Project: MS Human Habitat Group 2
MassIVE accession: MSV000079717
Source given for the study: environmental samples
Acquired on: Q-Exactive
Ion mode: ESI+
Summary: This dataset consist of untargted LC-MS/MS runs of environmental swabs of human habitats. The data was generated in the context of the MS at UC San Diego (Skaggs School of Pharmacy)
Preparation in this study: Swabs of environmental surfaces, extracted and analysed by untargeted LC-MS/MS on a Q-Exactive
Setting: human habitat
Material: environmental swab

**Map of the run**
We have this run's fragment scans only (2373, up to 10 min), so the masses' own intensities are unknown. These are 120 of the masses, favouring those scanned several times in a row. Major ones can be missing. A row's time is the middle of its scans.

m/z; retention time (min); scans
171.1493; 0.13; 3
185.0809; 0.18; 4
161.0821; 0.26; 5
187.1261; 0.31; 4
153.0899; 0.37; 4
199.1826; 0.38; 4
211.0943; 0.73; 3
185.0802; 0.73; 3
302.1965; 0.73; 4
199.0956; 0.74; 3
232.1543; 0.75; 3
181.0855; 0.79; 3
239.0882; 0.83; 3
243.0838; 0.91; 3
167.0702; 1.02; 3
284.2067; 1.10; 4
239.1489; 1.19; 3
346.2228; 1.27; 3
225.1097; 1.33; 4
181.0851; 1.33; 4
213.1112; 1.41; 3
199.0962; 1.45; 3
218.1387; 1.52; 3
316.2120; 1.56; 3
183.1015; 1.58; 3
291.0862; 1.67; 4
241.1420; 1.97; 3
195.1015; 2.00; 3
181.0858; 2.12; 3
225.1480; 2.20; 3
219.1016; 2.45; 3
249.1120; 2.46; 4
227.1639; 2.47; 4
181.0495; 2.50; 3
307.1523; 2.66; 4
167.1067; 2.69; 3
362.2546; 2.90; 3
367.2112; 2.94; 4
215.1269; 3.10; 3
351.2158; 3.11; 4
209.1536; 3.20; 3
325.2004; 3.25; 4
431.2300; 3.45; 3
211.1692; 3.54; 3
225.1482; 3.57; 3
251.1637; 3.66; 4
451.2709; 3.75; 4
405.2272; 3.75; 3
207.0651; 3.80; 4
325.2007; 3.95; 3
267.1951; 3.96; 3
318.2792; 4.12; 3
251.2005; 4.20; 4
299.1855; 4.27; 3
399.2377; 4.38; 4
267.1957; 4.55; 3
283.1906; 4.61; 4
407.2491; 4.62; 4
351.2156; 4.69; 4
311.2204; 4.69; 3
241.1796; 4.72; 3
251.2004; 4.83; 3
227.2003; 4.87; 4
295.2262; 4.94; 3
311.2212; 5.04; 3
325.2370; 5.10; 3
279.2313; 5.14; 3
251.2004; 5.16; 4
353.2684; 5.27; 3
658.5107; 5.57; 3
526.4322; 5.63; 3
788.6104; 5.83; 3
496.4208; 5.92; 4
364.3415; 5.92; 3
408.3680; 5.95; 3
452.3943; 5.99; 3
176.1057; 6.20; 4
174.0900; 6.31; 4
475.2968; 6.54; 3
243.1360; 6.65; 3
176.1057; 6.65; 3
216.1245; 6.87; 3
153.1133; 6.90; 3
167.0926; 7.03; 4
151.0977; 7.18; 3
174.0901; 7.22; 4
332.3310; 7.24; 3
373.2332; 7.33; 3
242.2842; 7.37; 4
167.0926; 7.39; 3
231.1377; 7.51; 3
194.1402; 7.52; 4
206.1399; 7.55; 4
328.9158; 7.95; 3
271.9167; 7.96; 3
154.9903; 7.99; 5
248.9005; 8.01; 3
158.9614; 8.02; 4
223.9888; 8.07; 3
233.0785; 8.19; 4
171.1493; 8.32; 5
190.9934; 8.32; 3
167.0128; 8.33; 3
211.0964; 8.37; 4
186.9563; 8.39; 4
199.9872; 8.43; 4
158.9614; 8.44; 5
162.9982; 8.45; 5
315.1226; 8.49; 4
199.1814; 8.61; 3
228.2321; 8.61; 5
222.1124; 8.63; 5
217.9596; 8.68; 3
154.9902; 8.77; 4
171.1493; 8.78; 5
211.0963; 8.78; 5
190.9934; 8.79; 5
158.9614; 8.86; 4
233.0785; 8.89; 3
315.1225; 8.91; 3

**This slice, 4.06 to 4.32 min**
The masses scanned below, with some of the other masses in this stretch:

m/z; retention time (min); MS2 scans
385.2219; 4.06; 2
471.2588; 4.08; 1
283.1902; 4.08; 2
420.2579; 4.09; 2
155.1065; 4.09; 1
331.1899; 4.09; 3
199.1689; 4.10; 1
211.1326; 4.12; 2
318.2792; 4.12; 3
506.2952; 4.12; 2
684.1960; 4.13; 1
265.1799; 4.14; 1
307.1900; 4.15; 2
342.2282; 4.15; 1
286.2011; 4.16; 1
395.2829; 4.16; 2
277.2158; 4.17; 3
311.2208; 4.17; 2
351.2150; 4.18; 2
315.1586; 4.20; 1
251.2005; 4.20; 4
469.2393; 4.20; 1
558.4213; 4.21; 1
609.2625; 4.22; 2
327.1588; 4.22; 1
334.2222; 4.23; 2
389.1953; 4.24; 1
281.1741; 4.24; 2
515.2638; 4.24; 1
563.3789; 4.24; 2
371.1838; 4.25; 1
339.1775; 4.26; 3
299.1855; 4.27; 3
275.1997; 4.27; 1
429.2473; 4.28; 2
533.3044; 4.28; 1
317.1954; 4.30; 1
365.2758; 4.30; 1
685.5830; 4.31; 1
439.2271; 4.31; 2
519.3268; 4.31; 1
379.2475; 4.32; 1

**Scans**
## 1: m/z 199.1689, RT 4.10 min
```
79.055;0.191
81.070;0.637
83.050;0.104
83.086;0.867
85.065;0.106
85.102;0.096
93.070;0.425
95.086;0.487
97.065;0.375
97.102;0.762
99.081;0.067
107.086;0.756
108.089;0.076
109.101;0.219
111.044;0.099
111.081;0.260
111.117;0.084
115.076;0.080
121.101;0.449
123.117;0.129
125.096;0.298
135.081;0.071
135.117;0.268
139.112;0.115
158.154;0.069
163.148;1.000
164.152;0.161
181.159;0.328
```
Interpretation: Tentatively 5-Dodecanolide, CCCCCCCC1CCCC(=O)O1 (C12H22O2, [M+H]+).
Peak formulas, by exact mass: 181.159 = C12H21O+ (H2O lost); 163.148 = C12H19+ (2 H2O lost); 139.112 = C9H15O+ (C3H8O lost); 135.117 = C10H15+; 123.117 = C9H15+ (C3H8O2 lost); 121.101 = C9H13+; 115.076 = C6H11O2+ (C6H12 lost); 111.117 = C8H15+ (C4H8O2 lost); 111.081 = C7H11O+ (C5H12O lost); 109.101 = C8H13+ (C4H10O2 lost); 107.086 = C8H11+; 99.081 = C6H11O+ (C6H12O lost); 97.102 = C7H13+ (C5H10O2 lost); 97.065 = C6H9O+ (C6H14O lost); 95.086 = C7H11+ (C5H12O2 lost); 93.070 = C7H9+; 85.102 = C6H13+ (C6H10O2 lost); 85.065 = C5H9O+ (C7H14O lost); 83.086 = C6H11+ (C6H12O2 lost); 83.050 = C5H7O+ (C7H16O lost); 81.070 = C6H9+ (C6H14O2 lost); 79.055 = C6H7+
Chance of each structure for C12H22O2 [M+H]+: 5-Dodecanolide, CCCCCCCC1CCCC(=O)O1 (0.69); gamma-Dodecalactone, CCCCCCCCC1CCC(=O)O1 (0.05); 7-Hexyloxepan-2-one, CCCCCCC1CCCCC(=O)O1 (0.05); something else (0.21)

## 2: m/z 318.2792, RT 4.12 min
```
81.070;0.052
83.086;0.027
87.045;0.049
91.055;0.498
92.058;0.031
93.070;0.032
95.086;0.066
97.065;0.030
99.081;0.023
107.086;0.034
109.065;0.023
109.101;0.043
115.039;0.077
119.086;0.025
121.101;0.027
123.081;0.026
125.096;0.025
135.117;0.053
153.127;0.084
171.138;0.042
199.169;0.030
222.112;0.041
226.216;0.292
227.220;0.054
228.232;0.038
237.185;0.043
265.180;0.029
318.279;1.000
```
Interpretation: Likely formula C21H36NO ([M]+, ion C21H36NO+). This scan alone may not settle the call.
Peak formulas, by exact mass: 318.279 = C21H36NO+ precursor; 228.232 = C14H30NO+ (C7H6 lost); 226.216 = C14H28NO+ (C7H8 lost); 153.127 = C10H17O+ (C11H19N lost); 135.117 = C10H15+ (C11H21NO lost); 121.101 = C9H13+ (C12H23NO lost); 119.086 = C9H11+ (C12H25NO lost); 109.101 = C8H13+; 109.065 = C7H9O+; 107.086 = C8H11+; 99.081 = C6H11O+; 97.065 = C6H9O+; 95.086 = C7H11+; 93.070 = C7H9+; 91.055 = C7H7+; 83.086 = C6H11+; 81.070 = C6H9+

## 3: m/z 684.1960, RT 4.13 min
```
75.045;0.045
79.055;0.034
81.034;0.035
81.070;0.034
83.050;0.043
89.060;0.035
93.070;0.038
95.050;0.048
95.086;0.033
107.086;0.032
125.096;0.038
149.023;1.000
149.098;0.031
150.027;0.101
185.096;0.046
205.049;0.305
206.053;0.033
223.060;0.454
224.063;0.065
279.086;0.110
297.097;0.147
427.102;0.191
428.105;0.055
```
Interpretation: Likely formula C33H30O15 ([M+NH4]+, ion C33H34NO15+).
Peak formulas, by exact mass: 427.102 = C22H19O9+; 297.097 = C14H17O7+; 279.086 = C14H15O6+; 223.060 = C11H11O5+; 205.049 = C11H9O4+; 185.096 = C13H13O+; 149.023 = C8H5O3+; 95.050 = C6H7O+; 83.050 = C5H7O+; 75.045 = C3H7O2+
Chance of each structure for C33H30O15 [M+NH4]+: O=C(O)c1ccccc1C(=O)OCC(O)COC(=O)c1ccccc1C(=O)OCC(O)COC(=O)c1ccccc1C(=O)OCC1CO1 (in silico) (0.15); something else (0.85)

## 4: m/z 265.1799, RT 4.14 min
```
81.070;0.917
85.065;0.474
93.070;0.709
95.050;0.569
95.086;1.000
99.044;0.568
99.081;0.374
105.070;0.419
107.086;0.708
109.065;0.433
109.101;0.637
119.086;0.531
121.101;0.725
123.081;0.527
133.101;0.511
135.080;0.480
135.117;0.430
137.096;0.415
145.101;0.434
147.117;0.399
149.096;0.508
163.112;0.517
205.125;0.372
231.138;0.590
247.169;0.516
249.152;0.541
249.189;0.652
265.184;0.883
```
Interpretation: Level 3: related to the [M+H]+ ion of 4,4a-Dimethyl-6-prop-1-en-2-yl-1,3,4,5,6,7-hexahydronaphthalen-2-one, C=C(C)C1CC=C2CC(=O)CC(C)C2(C)C1, with +CH2O2 (+46.0055 Da). Ion C16H25O3+, neutral C16H24O3. The link is tentative.
Peak formulas, by exact mass: 247.169 = C16H23O2+ (H2O lost); 163.112 = C11H15O+ (C5H10O2 lost); 149.096 = C10H13O+ (C6H12O2 lost); 145.101 = C11H13+ (C5H12O3 lost); 137.096 = C9H13O+ (C7H12O2 lost); 135.117 = C10H15+ (C6H10O3 lost); 135.080 = C9H11O+ (C7H14O2 lost); 133.101 = C10H13+ (C6H12O3 lost); 121.101 = C9H13+ (C7H12O3 lost); 119.086 = C9H11+ (C7H14O3 lost); 109.101 = C8H13+ (C8H12O3 lost); 109.065 = C7H9O+ (C9H16O2 lost); 107.086 = C8H11+ (C8H14O3 lost); 105.070 = C8H9+ (C8H16O3 lost); 99.044 = C5H7O2+ (C11H18O lost); 95.086 = C7H11+ (C9H14O3 lost); 95.050 = C6H7O+ (C10H18O2 lost); 93.070 = C7H9+ (C9H16O3 lost); 81.070 = C6H9+ (C10H16O3 lost)

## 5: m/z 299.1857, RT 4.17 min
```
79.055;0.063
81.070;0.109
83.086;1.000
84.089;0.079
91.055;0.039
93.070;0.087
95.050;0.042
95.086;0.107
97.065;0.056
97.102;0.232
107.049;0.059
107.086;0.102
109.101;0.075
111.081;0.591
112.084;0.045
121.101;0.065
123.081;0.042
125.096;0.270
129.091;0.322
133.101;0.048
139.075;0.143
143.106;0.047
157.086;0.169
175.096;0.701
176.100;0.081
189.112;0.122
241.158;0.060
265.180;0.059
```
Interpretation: Ion formula probably C16H27O5+.
Peak formulas, by exact mass: 189.112 = C9H17O4+ (C7H10O lost); 175.096 = C8H15O4+ (C8H12O lost); 157.086 = C8H13O3+ (C8H14O2 lost); 143.106 = C8H15O2+ (C8H12O3 lost); 139.075 = C8H11O2+ (C8H16O3 lost); 133.101 = C10H13+ (C6H14O5 lost); 129.091 = C7H13O2+ (C9H14O3 lost); 121.101 = C9H13+ (C7H14O5 lost); 111.081 = C7H11O+ (C9H16O4 lost); 109.101 = C8H13+ (C8H14O5 lost); 107.086 = C8H11+ (C8H16O5 lost); 107.049 = C7H7O+ (C9H20O4 lost); 97.102 = C7H13+; 97.065 = C6H9O+; 95.086 = C7H11+; 95.050 = C6H7O+; 93.070 = C7H9+; 83.086 = C6H11+; 81.070 = C6H9+; 79.055 = C6H7+

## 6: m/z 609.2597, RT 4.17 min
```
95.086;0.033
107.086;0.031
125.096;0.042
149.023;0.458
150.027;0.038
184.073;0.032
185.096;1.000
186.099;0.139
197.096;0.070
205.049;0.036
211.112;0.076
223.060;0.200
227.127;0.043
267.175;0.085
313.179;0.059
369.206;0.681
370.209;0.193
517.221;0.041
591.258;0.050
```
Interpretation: Ranked ion formulas (unconfirmed): C36H37N2O7+, score 0.10.

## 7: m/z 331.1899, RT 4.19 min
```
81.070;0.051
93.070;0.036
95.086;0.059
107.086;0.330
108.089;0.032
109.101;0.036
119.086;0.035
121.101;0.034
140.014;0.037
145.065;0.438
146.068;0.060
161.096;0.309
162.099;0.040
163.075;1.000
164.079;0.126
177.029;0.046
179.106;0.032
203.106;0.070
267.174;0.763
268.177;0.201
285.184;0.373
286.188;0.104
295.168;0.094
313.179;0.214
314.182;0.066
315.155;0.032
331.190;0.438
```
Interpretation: Tentatively 15-Hydroxy-7-oxodehydroabietic acid, CC(C)(O)c1ccc2c(c1)C(=O)CC1C(C)(C(=O)O)CCCC21C (C20H26O4, [M+H]+).
Peak formulas, by exact mass: 331.190 = C20H27O4+ precursor; 313.179 = C20H25O3+ (H2O lost); 295.168 = C20H23O2+ (2 H2O lost); 285.184 = C19H25O2+ (CH2O2 lost); 267.174 = C19H23O+ (CH2O2 + H2O lost); 203.106 = C13H15O2+ (C7H12O2 lost); 163.075 = C10H11O2+ (C10H16O2 lost); 161.096 = C11H13O+ (C9H14O3 lost); 145.065 = C10H9O+ (C10H18O3 lost); 107.086 = C8H11+; 95.086 = C7H11+; 81.070 = C6H9+
Chance of each structure for C20H26O4 [M+H]+: 15-Hydroxy-7-oxodehydroabietic acid, CC(C)(O)c1ccc2c(c1)C(=O)CC1C(C)(C(=O)O)CCCC21C (0.52); C=C1C(=O)C23CCC4C(C)(C(=O)O)CCCC4(C)C2=CCC1(O)C3 (0.14); CCc1c(C(=O)O)ccc2c1CCC1C(C)(C(=O)O)CCCC21C (0.04); something else (0.30)

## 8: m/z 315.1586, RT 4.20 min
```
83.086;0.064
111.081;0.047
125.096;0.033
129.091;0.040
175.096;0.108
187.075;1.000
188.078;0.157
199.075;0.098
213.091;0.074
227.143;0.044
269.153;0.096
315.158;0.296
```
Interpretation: Composition C19H23O4+; not identified further.
Peak formulas, by exact mass: 315.158 = C19H23O4+ precursor; 269.153 = C18H21O2+ (CH2O2 lost); 227.143 = C16H19O+ (C3H4O3 lost); 213.091 = C14H13O2+ (C5H10O2 lost); 199.075 = C13H11O2+ (C6H12O2 lost); 187.075 = C12H11O2+ (C7H12O2 lost); 175.096 = C8H15O4+ (C11H8 lost); 111.081 = C7H11O+; 83.086 = C6H11+

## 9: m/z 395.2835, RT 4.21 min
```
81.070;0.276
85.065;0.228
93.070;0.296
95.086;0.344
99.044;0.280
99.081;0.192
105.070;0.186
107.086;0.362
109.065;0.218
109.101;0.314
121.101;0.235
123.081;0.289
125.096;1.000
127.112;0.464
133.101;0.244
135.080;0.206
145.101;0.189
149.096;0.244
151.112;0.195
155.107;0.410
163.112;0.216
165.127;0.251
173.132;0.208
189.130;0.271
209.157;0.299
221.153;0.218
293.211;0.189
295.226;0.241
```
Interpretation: Fragments with one fitting formula: 173.132 C13H17+, 145.101 C11H13+, 133.101 C10H13+, 121.101 C9H13+, 109.101 C8H13+, 109.065 C7H9O+, 107.086 C8H11+, 105.070 C8H9+, 99.081 C6H11O+, 99.044 C5H7O2+, 95.086 C7H11+, 93.070 C7H9+, 85.065 C5H9O+, 81.070 C6H9+.

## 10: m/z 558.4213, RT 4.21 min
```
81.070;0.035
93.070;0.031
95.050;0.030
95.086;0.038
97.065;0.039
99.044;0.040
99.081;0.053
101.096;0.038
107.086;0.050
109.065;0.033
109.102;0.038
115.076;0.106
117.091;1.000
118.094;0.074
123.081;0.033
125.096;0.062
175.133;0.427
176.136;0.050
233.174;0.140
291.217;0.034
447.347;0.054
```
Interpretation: Likely PPG (9), CC(O)COC(C)COC(C)COC(C)COC(C)COC(C)COC(C)COC(C)COC(C)CO (C27H56O10, [M+NH4]+).
Peak formulas, by exact mass: 233.174 = C12H25O4+; 175.133 = C9H19O3+; 117.091 = C6H13O2+; 115.076 = C6H11O2+; 107.086 = C8H11+; 99.081 = C6H11O+; 99.044 = C5H7O2+
Chance of each structure for C27H56O10 [M+NH4]+: PPG (9), CC(O)COC(C)COC(C)COC(C)COC(C)COC(C)COC(C)COC(C)COC(C)CO (0.82); something else (0.18)

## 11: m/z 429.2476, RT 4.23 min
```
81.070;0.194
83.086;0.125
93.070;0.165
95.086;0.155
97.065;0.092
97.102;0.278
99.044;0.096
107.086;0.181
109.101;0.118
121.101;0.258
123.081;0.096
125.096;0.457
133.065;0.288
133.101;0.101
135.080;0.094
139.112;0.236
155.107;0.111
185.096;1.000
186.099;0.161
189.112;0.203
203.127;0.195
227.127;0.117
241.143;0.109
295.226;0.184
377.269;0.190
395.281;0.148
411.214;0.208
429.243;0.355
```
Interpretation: Composition C22H37O8+; not identified further. This scan alone may not settle the call.
Peak formulas, by exact mass: 295.226 = C18H31O3+ (C4H6O5 lost); 241.143 = C13H21O4+ (C9H16O4 lost); 227.127 = C12H19O4+; 203.127 = C10H19O4+; 189.112 = C9H17O4+; 185.096 = C13H13O+; 155.107 = C9H15O2+; 139.112 = C9H15O+; 135.080 = C9H11O+; 133.101 = C10H13+; 133.065 = C9H9O+; 121.101 = C9H13+; 109.101 = C8H13+; 107.086 = C8H11+; 99.044 = C5H7O2+; 97.102 = C7H13+; 97.065 = C6H9O+; 95.086 = C7H11+; 93.070 = C7H9+; 83.086 = C6H11+; 81.070 = C6H9+

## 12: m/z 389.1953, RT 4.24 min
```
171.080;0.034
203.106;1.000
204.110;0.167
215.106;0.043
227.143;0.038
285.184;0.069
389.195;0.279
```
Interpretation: Ion formula probably C22H29O6+. This ion alone may not settle the call.
Peak formulas, by exact mass: 389.195 = C22H29O6+ precursor; 285.184 = C19H25O2+ (C3H4O4 lost); 215.106 = C14H15O2+ (C8H14O4 lost); 203.106 = C13H15O2+ (C9H14O4 lost)

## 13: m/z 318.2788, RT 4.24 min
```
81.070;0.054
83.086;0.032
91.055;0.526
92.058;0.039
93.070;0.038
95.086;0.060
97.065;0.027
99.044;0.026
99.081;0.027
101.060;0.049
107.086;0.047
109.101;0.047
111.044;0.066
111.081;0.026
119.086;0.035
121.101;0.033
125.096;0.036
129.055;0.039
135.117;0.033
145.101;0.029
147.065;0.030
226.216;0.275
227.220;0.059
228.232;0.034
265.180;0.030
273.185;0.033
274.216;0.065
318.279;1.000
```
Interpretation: Likely formula C21H36NO ([M]+, ion C21H36NO+).
Peak formulas, by exact mass: 318.279 = C21H36NO+ precursor; 274.216 = C18H28NO+ (C3H8 lost); 228.232 = C14H30NO+ (C7H6 lost); 226.216 = C14H28NO+ (C7H8 lost); 145.101 = C11H13+ (C10H23NO lost); 135.117 = C10H15+ (C11H21NO lost); 121.101 = C9H13+ (C12H23NO lost); 119.086 = C9H11+ (C12H25NO lost); 111.081 = C7H11O+; 109.101 = C8H13+; 107.086 = C8H11+; 99.081 = C6H11O+; 97.065 = C6H9O+; 95.086 = C7H11+; 93.070 = C7H9+; 91.055 = C7H7+; 83.086 = C6H11+; 81.070 = C6H9+
Chance of each structure for C21H36NO [M]+: CC(=O)CCCCCCCCCC[N+](C)(C)Cc1ccccc1 (in silico) (0.21); something else (0.79)

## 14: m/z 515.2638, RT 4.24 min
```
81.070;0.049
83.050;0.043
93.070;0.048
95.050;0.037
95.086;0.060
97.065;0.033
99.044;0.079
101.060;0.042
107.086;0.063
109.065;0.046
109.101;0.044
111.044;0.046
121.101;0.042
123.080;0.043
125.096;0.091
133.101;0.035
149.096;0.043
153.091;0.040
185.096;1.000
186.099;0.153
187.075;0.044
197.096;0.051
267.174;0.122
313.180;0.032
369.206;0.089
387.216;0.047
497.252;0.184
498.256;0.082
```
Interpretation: Ion formula probably C29H39O8+.
Peak formulas, by exact mass: 497.252 = C29H37O7+ (H2O lost); 387.216 = C23H31O5+ (C6H8O3 lost); 369.206 = C23H29O4+ (C6H10O4 lost); 267.174 = C19H23O+; 197.096 = C14H13O+; 187.075 = C12H11O2+; 185.096 = C13H13O+; 153.091 = C9H13O2+; 149.096 = C10H13O+; 121.101 = C9H13+; 111.044 = C6H7O2+; 109.101 = C8H13+; 109.065 = C7H9O+; 107.086 = C8H11+; 101.060 = C5H9O2+; 99.044 = C5H7O2+; 95.086 = C7H11+; 93.070 = C7H9+; 83.050 = C5H7O+; 81.070 = C6H9+

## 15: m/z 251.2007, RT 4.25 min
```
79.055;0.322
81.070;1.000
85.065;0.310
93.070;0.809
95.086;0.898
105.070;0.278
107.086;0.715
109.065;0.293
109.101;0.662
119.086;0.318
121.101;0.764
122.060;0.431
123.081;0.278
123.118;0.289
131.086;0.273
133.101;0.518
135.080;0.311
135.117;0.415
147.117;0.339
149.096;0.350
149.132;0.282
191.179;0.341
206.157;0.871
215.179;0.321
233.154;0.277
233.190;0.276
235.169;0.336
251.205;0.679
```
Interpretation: Precursor loses H2O to 233.190, 2 H2O to 215.179, C2H4O2 to 191.179. Fragments with one fitting formula: 149.132 C11H17+, 147.117 C11H15+, 135.117 C10H15+, 133.101 C10H13+, 121.101 C9H13+, 119.086 C9H11+, 109.101 C8H13+, 109.065 C7H9O+, 107.086 C8H11+, 105.070 C8H9+, 95.086 C7H11+, 93.070 C7H9+, 85.065 C5H9O+, 81.070 C6H9+, 79.055 C6H7+.

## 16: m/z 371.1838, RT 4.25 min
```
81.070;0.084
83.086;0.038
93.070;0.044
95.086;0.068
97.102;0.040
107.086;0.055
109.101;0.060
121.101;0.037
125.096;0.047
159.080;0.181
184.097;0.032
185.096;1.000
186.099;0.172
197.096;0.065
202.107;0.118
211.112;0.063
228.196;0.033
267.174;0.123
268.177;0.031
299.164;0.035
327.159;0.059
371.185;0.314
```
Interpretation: Ion formula probably C22H27O5+.
Peak formulas, by exact mass: 371.185 = C22H27O5+ precursor; 327.159 = C20H23O4+ (C2H4O lost); 267.174 = C19H23O+ (C3H4O4 lost); 211.112 = C15H15O+ (C7H12O4 lost); 197.096 = C14H13O+ (C8H14O4 lost); 185.096 = C13H13O+ (C9H14O4 lost); 159.080 = C11H11O+; 109.101 = C8H13+; 107.086 = C8H11+; 97.102 = C7H13+; 95.086 = C7H11+; 93.070 = C7H9+; 81.070 = C6H9+

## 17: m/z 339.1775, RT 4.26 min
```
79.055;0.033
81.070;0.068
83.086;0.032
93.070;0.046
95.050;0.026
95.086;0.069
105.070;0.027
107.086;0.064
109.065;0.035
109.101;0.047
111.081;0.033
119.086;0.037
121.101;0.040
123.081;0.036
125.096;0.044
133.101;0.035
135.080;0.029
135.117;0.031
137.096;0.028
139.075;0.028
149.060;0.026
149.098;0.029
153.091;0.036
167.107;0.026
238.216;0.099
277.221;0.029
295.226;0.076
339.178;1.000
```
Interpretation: Ion formula probably C16H28NaO6+. This ion alone may not settle the call.
Peak formulas, by exact mass: 339.178 = C16H28NaO6+ precursor; 167.107 = C10H15O2+ (C6H13NaO4 lost); 153.091 = C9H13O2+ (C7H15NaO4 lost); 149.060 = C9H9O2+; 139.075 = C8H11O2+; 137.096 = C9H13O+; 135.117 = C10H15+; 135.080 = C9H11O+; 133.101 = C10H13+; 121.101 = C9H13+; 119.086 = C9H11+; 111.081 = C7H11O+; 109.101 = C8H13+; 109.065 = C7H9O+; 107.086 = C8H11+; 105.070 = C8H9+; 95.086 = C7H11+; 95.050 = C6H7O+; 93.070 = C7H9+; 83.086 = C6H11+; 81.070 = C6H9+; 79.055 = C6H7+

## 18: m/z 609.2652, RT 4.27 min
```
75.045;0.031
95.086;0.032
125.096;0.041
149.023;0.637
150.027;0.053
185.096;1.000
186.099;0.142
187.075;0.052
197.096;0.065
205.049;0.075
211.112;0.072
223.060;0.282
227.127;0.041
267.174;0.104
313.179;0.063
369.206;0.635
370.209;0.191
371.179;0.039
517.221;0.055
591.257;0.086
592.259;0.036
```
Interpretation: Ranked ion formulas (unconfirmed): C29H41N2O12+, score 0.36.

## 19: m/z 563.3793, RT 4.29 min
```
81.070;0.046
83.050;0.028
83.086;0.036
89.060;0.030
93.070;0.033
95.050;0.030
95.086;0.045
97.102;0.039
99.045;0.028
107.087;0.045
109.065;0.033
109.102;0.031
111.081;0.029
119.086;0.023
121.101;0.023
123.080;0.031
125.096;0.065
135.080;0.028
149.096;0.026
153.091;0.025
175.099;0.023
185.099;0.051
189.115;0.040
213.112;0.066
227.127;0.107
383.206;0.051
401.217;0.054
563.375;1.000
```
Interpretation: Appears at about the same time as scan 10, and together they fit one molecule, C27H56O10, as [M+NH4]+ there and [M+Na]+ here. Going by this scan only: Fragments with one fitting formula: 121.101 C9H13+, 119.086 C9H11+, 111.081 C7H11O+, 109.102 C8H13+, 109.065 C7H9O+, 97.102 C7H13+, 95.086 C7H11+, 95.050 C6H7O+, 93.070 C7H9+, 89.060 C4H9O2+, 83.086 C6H11+, 83.050 C5H7O+, 81.070 C6H9+.

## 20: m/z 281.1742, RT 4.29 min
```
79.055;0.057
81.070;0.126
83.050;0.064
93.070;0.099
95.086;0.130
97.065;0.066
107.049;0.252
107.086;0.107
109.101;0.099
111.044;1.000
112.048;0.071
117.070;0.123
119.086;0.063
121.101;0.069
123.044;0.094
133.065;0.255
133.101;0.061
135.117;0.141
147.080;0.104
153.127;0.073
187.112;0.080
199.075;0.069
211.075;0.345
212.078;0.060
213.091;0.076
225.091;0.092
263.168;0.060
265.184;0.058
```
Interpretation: Likely formula C16H24O4 ([M+H]+, ion C16H25O4+).
Peak formulas, by exact mass: 187.112 = C13H15O+; 153.127 = C10H17O+ (C6H8O3 lost); 147.080 = C10H11O+ (C6H14O3 lost); 135.117 = C10H15+ (C6H10O4 lost); 133.101 = C10H13+ (C6H12O4 lost); 133.065 = C9H9O+ (C7H16O3 lost); 123.044 = C7H7O2+ (C9H18O2 lost); 121.101 = C9H13+ (C7H12O4 lost); 119.086 = C9H11+ (C7H14O4 lost); 117.070 = C9H9+ (C7H16O4 lost); 111.044 = C6H7O2+ (C10H18O2 lost); 109.101 = C8H13+ (C8H12O4 lost); 107.086 = C8H11+ (C8H14O4 lost); 107.049 = C7H7O+ (C9H18O3 lost); 97.065 = C6H9O+ (C10H16O3 lost); 95.086 = C7H11+ (C9H14O4 lost); 93.070 = C7H9+ (C9H16O4 lost); 83.050 = C5H7O+ (C11H18O3 lost); 81.070 = C6H9+; 79.055 = C6H7+
Chance of each structure for C16H24O4 [M+H]+: CC1CCCC=CC2CC(O)CC2C(O)C=CC(=O)O1 (0.14); 10-(4-hydroxyphenoxy)decanoic acid, O=C(O)CCCCCCCCCOc1ccc(O)cc1 (0.04); something else (0.82)

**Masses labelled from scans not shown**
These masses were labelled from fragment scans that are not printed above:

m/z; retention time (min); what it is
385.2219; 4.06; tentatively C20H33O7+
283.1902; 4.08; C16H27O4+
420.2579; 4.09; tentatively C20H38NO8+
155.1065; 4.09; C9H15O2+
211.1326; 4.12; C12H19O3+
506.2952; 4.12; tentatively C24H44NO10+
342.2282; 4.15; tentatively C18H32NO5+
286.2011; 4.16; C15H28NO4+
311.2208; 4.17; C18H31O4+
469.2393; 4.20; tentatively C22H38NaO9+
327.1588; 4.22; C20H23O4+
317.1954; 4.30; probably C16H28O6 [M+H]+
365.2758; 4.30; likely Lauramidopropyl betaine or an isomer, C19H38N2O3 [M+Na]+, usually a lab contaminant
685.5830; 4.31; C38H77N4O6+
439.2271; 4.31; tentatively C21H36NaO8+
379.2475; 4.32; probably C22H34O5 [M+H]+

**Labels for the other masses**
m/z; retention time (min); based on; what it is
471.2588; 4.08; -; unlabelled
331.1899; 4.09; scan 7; tentatively 15-Hydroxy-7-oxodehydroabietic acid, C20H26O4 [M+H]+
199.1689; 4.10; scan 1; tentatively 5-Dodecanolide, C12H22O2 [M+H]+
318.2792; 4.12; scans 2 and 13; probably C21H36NO [M]+
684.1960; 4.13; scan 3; probably C33H30O15 [M+NH4]+
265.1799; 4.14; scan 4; probably C16H24O3 [M+H]+
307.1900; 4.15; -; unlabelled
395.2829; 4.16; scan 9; unlabelled
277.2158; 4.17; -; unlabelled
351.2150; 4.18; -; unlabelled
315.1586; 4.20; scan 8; C19H23O4+
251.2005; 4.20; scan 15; unlabelled
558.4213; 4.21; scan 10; likely PPG (9), C27H56O10 [M+NH4]+, usually a lab contaminant
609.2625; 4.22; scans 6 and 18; unlabelled
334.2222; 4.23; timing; probably [M+NH4]+ of the molecule that gives 317.1954 (C16H28O6)
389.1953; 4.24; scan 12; tentatively C22H29O6+
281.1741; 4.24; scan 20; probably C16H24O4 [M+H]+
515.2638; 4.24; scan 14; tentatively C29H39O8+
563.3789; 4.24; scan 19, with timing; probably [M+Na]+ of the molecule that gives 558.4213 (likely PPG (9)), usually a lab contaminant
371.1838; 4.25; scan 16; tentatively C22H27O5+
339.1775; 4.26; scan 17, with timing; probably [M+Na]+ of the molecule that gives 317.1954 (C16H28O6)
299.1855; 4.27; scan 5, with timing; probably [M+H-H2O]+ of the molecule that gives 317.1954 (C16H28O6)
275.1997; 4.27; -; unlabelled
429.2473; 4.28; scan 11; probably C22H37O8+
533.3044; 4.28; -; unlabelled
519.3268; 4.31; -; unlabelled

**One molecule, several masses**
- At 4.21 min, 2 masses probably come from one molecule, likely PPG (9) (C27H56O10), usually a lab contaminant: 558.4213 [M+NH4]+ and 563.3789 [M+Na]+.
- At 4.30 min, 4 masses probably come from one molecule, C16H28O6: 317.1954 [M+H]+, 339.1775 [M+Na]+, 334.2222 [M+NH4]+ and 299.1855 [M+H-H2O]+.